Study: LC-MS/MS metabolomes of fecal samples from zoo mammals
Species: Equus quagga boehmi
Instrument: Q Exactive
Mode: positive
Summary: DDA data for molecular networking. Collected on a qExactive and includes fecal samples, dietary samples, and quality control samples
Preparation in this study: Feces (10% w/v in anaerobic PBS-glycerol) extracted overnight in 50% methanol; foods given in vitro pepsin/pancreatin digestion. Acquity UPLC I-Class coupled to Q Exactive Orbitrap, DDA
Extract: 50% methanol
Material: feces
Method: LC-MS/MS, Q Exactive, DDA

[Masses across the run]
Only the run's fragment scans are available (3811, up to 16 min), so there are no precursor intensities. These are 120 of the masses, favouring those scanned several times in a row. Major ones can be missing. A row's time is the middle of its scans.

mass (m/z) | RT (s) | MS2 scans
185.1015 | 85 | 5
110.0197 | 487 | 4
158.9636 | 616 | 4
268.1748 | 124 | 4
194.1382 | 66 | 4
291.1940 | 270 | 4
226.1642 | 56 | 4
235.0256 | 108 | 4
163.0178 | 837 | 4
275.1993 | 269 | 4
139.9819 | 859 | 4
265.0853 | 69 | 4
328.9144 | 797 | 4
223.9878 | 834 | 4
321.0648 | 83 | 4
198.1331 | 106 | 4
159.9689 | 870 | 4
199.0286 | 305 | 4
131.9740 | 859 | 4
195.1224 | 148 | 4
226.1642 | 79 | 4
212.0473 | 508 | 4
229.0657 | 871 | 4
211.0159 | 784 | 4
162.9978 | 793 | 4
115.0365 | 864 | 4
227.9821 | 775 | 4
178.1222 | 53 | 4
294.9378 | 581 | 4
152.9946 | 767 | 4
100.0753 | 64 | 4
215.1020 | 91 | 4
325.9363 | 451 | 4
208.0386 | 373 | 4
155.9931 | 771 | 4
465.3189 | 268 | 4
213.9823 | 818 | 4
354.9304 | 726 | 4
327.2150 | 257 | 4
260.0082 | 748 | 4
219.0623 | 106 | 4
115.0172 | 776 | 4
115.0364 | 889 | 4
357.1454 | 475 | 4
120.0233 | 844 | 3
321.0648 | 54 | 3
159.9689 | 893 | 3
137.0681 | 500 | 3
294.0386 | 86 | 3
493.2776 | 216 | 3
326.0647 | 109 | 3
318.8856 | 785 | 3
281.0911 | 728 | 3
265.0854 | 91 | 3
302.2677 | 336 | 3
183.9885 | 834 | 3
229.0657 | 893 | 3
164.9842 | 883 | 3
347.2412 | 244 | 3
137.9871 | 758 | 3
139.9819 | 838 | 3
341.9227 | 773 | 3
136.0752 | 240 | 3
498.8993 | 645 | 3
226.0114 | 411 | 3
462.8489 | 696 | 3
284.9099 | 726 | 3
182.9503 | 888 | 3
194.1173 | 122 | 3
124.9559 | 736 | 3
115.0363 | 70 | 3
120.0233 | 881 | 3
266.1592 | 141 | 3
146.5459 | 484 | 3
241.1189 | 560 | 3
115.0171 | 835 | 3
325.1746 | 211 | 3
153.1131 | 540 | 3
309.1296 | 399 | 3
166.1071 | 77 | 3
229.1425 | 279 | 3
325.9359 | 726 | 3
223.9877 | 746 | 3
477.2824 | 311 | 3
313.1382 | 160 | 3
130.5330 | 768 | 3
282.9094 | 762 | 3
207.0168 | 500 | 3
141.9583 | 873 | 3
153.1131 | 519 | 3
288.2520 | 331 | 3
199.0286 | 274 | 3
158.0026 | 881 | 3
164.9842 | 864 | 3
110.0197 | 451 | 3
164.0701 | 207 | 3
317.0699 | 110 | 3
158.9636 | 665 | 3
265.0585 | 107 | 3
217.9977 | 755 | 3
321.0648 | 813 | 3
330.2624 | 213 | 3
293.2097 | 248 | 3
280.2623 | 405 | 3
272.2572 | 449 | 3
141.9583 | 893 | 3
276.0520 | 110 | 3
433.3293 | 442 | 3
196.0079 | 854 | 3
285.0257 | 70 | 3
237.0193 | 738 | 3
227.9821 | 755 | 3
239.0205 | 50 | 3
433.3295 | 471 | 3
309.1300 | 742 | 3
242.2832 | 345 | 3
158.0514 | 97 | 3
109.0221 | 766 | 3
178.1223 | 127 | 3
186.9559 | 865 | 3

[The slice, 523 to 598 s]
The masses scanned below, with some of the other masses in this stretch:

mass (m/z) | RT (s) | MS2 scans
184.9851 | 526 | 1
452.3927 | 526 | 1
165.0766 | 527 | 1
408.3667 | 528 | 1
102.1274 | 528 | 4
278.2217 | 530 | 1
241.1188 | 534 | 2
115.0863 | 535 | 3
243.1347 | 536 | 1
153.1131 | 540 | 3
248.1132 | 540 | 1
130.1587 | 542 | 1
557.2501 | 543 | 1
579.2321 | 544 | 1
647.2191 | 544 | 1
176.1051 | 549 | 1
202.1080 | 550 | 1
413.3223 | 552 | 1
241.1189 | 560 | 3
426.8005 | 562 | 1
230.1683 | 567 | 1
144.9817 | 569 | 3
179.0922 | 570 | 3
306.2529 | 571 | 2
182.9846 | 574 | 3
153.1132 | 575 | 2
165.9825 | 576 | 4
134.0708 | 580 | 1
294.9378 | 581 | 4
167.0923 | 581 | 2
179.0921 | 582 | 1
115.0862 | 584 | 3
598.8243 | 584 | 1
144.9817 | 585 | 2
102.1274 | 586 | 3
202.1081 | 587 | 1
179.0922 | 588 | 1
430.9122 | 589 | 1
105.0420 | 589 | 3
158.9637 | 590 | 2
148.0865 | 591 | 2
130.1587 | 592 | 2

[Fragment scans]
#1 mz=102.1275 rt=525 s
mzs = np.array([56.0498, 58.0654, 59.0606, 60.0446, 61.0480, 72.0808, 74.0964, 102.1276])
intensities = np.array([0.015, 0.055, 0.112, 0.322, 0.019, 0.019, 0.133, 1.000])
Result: Composition C6H16N+; not identified further.

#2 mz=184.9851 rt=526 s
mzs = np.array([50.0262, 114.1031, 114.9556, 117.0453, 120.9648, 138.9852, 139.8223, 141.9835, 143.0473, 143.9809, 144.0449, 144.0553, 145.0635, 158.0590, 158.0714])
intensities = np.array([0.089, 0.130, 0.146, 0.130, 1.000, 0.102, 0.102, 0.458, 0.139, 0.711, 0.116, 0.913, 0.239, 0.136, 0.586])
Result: Reads as inorganic or metal-containing ion. A better scan would help confirm this. Confidence 0.78.

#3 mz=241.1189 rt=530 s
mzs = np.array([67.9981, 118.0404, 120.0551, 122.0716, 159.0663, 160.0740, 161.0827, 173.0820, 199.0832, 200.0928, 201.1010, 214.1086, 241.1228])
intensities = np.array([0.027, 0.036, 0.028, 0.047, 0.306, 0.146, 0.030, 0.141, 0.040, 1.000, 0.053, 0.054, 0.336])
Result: Tentative composition C12H13N6+. Confidence 0.80.
Assigned peaks:
- 214.1086: C11H12N5+ (HCN lost)
- 200.0928: C10H10N5+ (C2H3N lost)
- 173.0820: C9H9N4+ (C3H4N2 lost)
- 160.0740: C8H8N4+•
- 159.0663: C8H7N4+ (C4H6N2 lost)
- 122.0716: C6H8N3+

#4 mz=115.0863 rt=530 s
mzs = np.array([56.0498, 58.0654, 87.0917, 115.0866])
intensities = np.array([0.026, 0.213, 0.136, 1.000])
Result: C5H11N2O+; most likely C5H10N2O as [M+H]+. No structure assigned. Confidence 0.90.
Candidates for C5H10N2O [M+H]+, with the chance of each:
- 1,3-Dimethyl-2-imidazolidinone, CN1CCN(C)C1=O (34%)
- 1-methylpiperazin-2-one, CN1CCNCC1=O (7%)
- something else (59%)
Assigned peaks:
- 115.0866: C5H11N2O+ (precursor)
- 87.0917: C4H11N2+ (CO lost)
- 58.0654: C3H8N+ (C2H3NO lost)
- 56.0498: C3H6N+ (C2H5NO lost)

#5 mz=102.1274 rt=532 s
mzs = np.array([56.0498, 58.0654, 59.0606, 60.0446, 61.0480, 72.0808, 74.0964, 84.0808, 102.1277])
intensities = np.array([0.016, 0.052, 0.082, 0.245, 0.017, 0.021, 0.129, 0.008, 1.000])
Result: Composition C6H16N+; not identified further.

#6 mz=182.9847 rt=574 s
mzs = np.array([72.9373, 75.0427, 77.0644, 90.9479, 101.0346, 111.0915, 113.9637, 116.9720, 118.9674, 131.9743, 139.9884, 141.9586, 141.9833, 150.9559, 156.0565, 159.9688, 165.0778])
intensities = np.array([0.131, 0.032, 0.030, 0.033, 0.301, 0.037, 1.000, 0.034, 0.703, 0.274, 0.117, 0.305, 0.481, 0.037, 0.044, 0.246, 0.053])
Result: Reads as inorganic or metal-containing ion. Confidence 0.80.

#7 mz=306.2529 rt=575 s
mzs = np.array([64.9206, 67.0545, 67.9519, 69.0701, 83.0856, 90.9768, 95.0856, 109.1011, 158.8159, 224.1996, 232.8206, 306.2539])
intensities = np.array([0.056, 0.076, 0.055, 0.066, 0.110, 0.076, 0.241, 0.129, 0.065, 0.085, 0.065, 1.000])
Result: Tentative composition C18H32N3O+. Confidence 0.83.
Candidates for C18H31N3O [M+H]+, with the chance of each:
- CC(CC1CC2=C(CC1(C)C)C(C)(C)CCC2)=NNC(N)=O (13%)
- NC1=NC(CCC2CCCCC2)(CC2CCCCC2)C(=O)N1 (6%)
- something else (81%)
Assigned peaks:
- 306.2539: C18H32N3O+ (precursor)
- 109.1011: C8H13+
- 95.0856: C7H11+
- 83.0856: C6H11+
- 69.0701: C5H9+
- 67.0545: C5H7+

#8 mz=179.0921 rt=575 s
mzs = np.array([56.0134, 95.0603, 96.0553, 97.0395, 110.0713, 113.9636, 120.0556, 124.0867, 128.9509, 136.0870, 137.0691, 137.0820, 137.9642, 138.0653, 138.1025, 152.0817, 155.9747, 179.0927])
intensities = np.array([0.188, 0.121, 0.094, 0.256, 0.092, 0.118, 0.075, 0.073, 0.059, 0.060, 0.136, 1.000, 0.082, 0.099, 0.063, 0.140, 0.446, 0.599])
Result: Tentative composition C8H11N4O+. Confidence 0.80.
Assigned peaks:
- 179.0927: C8H11N4O+ (precursor)
- 152.0817: C7H10N3O+ (HCN lost)
- 138.0653: C6H8N3O+ (C2H3N lost)
- 137.0820: C6H9N4+ (C2H2O lost)
- 136.0870: C7H10N3+ (HNCO lost)
- 124.0867: C6H10N3+ (C2HNO lost)
- 120.0556: C6H6N3+ (C2H5NO lost)
- 110.0713: C5H8N3+ (C3H3NO lost)
- 97.0395: C4H5N2O+ (C4H6N2 lost)
- 96.0553: C4H6N3+ (C4H5NO lost)
- 95.0603: C5H7N2+ (C3H4N2O lost)
- 56.0134: C2H2NO+

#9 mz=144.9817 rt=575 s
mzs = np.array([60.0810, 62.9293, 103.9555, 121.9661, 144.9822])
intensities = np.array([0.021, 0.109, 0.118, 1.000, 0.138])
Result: Reads as inorganic or metal-containing ion. Confidence 0.80.

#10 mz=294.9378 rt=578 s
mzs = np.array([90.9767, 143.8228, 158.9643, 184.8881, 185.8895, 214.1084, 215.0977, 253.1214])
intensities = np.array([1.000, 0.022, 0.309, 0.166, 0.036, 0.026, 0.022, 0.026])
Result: Reads as salt cluster ion. Confidence 0.80.

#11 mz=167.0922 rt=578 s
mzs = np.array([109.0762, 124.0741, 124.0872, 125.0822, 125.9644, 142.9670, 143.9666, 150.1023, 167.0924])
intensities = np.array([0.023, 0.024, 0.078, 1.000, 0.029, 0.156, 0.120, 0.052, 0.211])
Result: C7H11N4O+; most likely C7H10N4O as [M+H]+. No structure assigned. Confidence 0.80.
Assigned peaks:
- 167.0924: C7H11N4O+ (precursor)
- 125.0822: C5H9N4+ (C2H2O lost)
- 124.0872: C6H10N3+ (HNCO lost)

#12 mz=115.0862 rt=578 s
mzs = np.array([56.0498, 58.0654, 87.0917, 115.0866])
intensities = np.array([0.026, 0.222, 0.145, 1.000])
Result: Tentatively 1,3-Dimethyl-2-imidazolidinone, CN1CCN(C)C1=O (C5H10N2O, [M+H]+). Confidence 0.68.
Candidates for C5H10N2O [M+H]+, with the chance of each:
- 1,3-Dimethyl-2-imidazolidinone, CN1CCN(C)C1=O (68%)
- 1-methylpiperazin-2-one, CN1CCNCC1=O (7%)
- something else (25%)
Assigned peaks:
- 115.0866: C5H11N2O+ (precursor)
- 87.0917: C4H11N2+ (CO lost)
- 58.0654: C3H8N+ (C2H3NO lost)
- 56.0498: C3H6N+ (C2H5NO lost)

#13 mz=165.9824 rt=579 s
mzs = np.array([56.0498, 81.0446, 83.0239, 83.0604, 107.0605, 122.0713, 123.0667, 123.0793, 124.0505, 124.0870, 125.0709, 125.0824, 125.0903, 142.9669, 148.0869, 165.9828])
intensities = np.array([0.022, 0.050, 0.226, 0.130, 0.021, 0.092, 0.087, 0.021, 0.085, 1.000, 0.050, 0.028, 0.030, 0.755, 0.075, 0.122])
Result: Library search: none. No confident formula.

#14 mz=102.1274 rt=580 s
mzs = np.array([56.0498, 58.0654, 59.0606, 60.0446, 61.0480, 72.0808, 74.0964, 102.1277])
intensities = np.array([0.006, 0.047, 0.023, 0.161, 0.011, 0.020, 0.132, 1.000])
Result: Composition C6H16N+; not identified further. Confidence 0.99. Likely class: Organonitrogen compounds.
Assigned peaks:
- 102.1277: C6H16N+ (precursor)
- 74.0964: C4H12N+ (C2H4 lost)
- 72.0808: C4H10N+ (C2H6 lost)
- 58.0654: C3H8N+ (C3H8 lost)

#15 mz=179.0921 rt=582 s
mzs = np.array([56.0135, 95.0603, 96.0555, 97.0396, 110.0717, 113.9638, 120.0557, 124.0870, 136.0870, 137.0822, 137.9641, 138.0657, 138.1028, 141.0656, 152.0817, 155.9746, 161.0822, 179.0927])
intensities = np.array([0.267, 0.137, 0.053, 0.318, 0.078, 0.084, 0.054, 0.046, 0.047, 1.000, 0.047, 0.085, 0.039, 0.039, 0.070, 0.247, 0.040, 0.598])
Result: Tentative composition C8H11N4O+. Confidence 0.80.
Assigned peaks:
- 179.0927: C8H11N4O+ (precursor)
- 152.0817: C7H10N3O+ (HCN lost)
- 138.0657: C6H8N3O+ (C2H3N lost)
- 137.0822: C6H9N4+ (C2H2O lost)
- 136.0870: C7H10N3+ (HNCO lost)
- 124.0870: C6H10N3+ (C2HNO lost)
- 120.0557: C6H6N3+ (C2H5NO lost)
- 110.0717: C5H8N3+ (C3H3NO lost)
- 97.0396: C4H5N2O+ (C4H6N2 lost)
- 96.0555: C4H6N3+ (C4H5NO lost)
- 95.0603: C5H7N2+ (C3H4N2O lost)
- 56.0135: C2H2NO+

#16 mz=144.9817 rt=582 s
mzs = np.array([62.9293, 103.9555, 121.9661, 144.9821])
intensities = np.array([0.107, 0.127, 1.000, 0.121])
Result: Reads as inorganic or metal-containing ion. Confidence 0.80.

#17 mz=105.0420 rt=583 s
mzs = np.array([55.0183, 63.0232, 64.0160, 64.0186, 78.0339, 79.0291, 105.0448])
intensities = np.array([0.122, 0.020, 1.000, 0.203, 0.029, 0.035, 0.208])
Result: Composition C4H6N2Na+; not identified further. A better scan would help confirm this. Confidence 0.91.
Assigned peaks:
- 64.0186: C4H2N+
- 64.0160: C2H3NNa+ (C2H3N lost)

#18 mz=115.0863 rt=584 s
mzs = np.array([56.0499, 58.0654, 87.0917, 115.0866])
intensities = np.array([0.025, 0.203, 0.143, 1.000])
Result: Tentatively 1,3-Dimethyl-2-imidazolidinone, CN1CCN(C)C1=O (C5H10N2O, [M+H]+). Confidence 0.68.
Candidates for C5H10N2O [M+H]+, with the chance of each:
- 1,3-Dimethyl-2-imidazolidinone, CN1CCN(C)C1=O (68%)
- 1-methylpiperazin-2-one, CN1CCNCC1=O (7%)
- something else (25%)
Assigned peaks:
- 115.0866: C5H11N2O+ (precursor)
- 87.0917: C4H11N2+ (CO lost)
- 58.0654: C3H8N+ (C2H3NO lost)
- 56.0499: C3H6N+ (C2H5NO lost)

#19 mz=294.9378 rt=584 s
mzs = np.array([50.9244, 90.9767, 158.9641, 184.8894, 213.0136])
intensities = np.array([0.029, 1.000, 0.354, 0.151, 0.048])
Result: Reads as salt cluster ion. Confidence 0.80.

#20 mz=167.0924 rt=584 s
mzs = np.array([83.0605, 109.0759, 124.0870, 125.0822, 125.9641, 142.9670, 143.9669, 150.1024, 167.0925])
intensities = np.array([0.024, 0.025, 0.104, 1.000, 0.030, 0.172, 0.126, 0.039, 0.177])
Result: C7H11N4O+; most likely C7H10N4O as [M+H]+. No structure assigned. Confidence 0.80.
Assigned peaks:
- 167.0925: C7H11N4O+ (precursor)
- 125.0822: C5H9N4+ (C2H2O lost)
- 124.0870: C6H10N3+ (HNCO lost)

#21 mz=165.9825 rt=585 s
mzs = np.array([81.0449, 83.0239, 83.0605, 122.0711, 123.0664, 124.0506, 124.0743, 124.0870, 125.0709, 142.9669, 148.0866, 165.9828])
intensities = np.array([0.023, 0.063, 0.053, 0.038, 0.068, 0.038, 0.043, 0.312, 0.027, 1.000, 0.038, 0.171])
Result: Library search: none. No confident formula.

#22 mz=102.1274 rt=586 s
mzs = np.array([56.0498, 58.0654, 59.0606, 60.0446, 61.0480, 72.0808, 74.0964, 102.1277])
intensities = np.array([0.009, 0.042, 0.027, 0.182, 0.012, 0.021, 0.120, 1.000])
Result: Composition C6H16N+; not identified further.

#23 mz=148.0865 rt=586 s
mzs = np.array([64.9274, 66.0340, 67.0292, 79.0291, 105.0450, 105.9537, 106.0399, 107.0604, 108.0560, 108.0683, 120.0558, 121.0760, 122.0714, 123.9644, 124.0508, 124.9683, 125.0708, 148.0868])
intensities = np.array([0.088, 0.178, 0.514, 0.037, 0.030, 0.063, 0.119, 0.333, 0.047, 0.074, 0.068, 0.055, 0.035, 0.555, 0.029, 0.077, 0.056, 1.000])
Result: Composition C8H10N3+; not identified further. Confidence 0.93.
Assigned peaks:
- 148.0868: C8H10N3+ (precursor)
- 122.0714: C6H8N3+ (C2H2 lost)
- 121.0760: C7H9N2+ (HCN lost)
- 120.0558: C6H6N3+ (C2H4 lost)
- 108.0683: C6H8N2+•
- 108.0560: C5H6N3+ (C3H4 lost)
- 107.0604: C6H7N2+ (C2H3N lost)
- 106.0399: C5H4N3+ (C3H6 lost)
- 105.0450: C6H5N2+ (C2H5N lost)
- 79.0291: C4H3N2+ (C4H7N lost)
- 67.0292: C3H3N2+ (C5H7N lost)
- 66.0340: C4H4N+ (C4H6N2 lost)

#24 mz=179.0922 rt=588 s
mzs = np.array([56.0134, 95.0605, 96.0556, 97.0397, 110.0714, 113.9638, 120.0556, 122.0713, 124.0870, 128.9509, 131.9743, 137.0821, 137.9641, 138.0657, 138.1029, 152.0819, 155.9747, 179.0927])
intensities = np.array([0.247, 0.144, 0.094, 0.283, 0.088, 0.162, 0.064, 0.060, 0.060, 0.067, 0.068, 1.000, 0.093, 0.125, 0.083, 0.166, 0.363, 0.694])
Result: Tentative composition C8H11N4O+. Confidence 0.80.
Assigned peaks:
- 179.0927: C8H11N4O+ (precursor)
- 152.0819: C7H10N3O+ (HCN lost)
- 138.0657: C6H8N3O+ (C2H3N lost)
- 137.0821: C6H9N4+ (C2H2O lost)
- 124.0870: C6H10N3+ (C2HNO lost)
- 122.0713: C6H8N3+ (C2H3NO lost)
- 120.0556: C6H6N3+ (C2H5NO lost)
- 110.0714: C5H8N3+ (C3H3NO lost)
- 97.0397: C4H5N2O+ (C4H6N2 lost)
- 96.0556: C4H6N3+ (C4H5NO lost)
- 95.0605: C5H7N2+ (C3H4N2O lost)
- 56.0134: C2H2NO+

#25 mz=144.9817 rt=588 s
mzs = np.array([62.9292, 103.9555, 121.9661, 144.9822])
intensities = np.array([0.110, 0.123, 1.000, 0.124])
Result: Reads as inorganic or metal-containing ion. Confidence 0.80.

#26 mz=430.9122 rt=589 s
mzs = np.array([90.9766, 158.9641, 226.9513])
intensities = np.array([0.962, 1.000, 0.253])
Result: Reads as salt cluster ion. Confidence 0.84.

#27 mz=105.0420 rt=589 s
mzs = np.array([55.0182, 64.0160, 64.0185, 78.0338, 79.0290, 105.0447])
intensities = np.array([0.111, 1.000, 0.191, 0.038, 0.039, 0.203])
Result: Tentative composition C4H6N2Na+. A better scan would help confirm this. Confidence 0.87.
Assigned peaks:
- 64.0185: C4H2N+
- 64.0160: C2H3NNa+ (C2H3N lost)

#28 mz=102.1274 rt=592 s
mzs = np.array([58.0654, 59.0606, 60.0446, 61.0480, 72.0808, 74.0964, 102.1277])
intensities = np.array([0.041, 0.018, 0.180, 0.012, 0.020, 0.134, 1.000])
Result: Composition C6H16N+; not identified further. Confidence 0.99. Likely class: Organonitrogen compounds.
Assigned peaks:
- 102.1277: C6H16N+ (precursor)
- 74.0964: C4H12N+ (C2H4 lost)
- 72.0808: C4H10N+ (C2H6 lost)
- 58.0654: C3H8N+ (C3H8 lost)

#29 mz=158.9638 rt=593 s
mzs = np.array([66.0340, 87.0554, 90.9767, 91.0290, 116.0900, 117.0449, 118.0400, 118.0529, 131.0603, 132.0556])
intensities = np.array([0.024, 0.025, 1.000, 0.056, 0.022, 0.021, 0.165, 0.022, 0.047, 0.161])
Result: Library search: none. No confident formula.

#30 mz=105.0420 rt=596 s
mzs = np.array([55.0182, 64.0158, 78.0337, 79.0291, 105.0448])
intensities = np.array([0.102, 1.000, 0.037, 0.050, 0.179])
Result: Composition C4H6N2Na+; not identified further. A better scan would help confirm this. Confidence 0.91.
Assigned peaks:
- 64.0158: C2H3NNa+ (C2H3N lost)

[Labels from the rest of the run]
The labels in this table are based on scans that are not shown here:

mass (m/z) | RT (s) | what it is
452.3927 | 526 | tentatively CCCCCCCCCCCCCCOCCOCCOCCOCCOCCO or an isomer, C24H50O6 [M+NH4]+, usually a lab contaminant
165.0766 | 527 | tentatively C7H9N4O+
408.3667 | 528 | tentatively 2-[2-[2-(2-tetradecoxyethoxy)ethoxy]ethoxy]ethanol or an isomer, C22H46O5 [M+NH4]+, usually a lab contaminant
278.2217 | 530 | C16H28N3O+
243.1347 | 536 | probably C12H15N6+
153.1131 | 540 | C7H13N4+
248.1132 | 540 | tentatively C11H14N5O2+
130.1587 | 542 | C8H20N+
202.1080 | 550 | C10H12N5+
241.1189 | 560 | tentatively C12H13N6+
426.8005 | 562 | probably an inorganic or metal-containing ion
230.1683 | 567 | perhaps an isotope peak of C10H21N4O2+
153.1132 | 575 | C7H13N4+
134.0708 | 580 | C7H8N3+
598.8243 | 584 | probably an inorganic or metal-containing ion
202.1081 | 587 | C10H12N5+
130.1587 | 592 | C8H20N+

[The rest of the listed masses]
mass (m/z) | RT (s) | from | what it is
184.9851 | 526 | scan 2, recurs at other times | probably an inorganic or metal-containing ion (perhaps background, or a peak's tail)
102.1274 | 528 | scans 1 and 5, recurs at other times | probably C6H16N+ (perhaps background, or a peak's tail)
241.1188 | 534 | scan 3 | tentatively C12H13N6+
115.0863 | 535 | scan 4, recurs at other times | probably C5H10N2O [M+H]+ (perhaps background, or a peak's tail)
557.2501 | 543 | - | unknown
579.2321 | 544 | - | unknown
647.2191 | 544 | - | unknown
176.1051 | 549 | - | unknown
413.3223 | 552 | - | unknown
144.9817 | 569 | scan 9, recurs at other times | probably an inorganic or metal-containing ion (perhaps background, or a peak's tail)
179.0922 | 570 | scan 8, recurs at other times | tentatively C8H11N4O+ (perhaps background, or a peak's tail)
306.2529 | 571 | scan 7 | tentatively C18H32N3O+
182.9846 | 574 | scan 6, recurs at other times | probably an inorganic or metal-containing ion (perhaps background, or a peak's tail)
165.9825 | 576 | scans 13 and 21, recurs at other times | unknown (perhaps background, or a peak's tail)
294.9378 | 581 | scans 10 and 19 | probably a salt cluster ion
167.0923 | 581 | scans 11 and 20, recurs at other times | probably C7H10N4O [M+H]+ (perhaps background, or a peak's tail)
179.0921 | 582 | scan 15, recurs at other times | tentatively C8H11N4O+ (perhaps background, or a peak's tail)
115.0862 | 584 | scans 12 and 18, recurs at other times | tentatively 1,3-Dimethyl-2-imidazolidinone, C5H10N2O [M+H]+ (perhaps background, or a peak's tail)
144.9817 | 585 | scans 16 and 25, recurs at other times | probably an inorganic or metal-containing ion (perhaps background, or a peak's tail)
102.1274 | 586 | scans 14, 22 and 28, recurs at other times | C6H16N+ (perhaps background, or a peak's tail)
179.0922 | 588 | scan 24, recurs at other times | tentatively C8H11N4O+ (perhaps background, or a peak's tail)
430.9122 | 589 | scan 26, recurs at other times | probably a salt cluster ion (perhaps background, or a peak's tail)
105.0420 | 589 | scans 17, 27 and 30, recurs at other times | probably C4H6N2Na+ (perhaps background, or a peak's tail)
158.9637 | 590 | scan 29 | unknown
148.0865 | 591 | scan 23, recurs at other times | C8H10N3+ (perhaps background, or a peak's tail)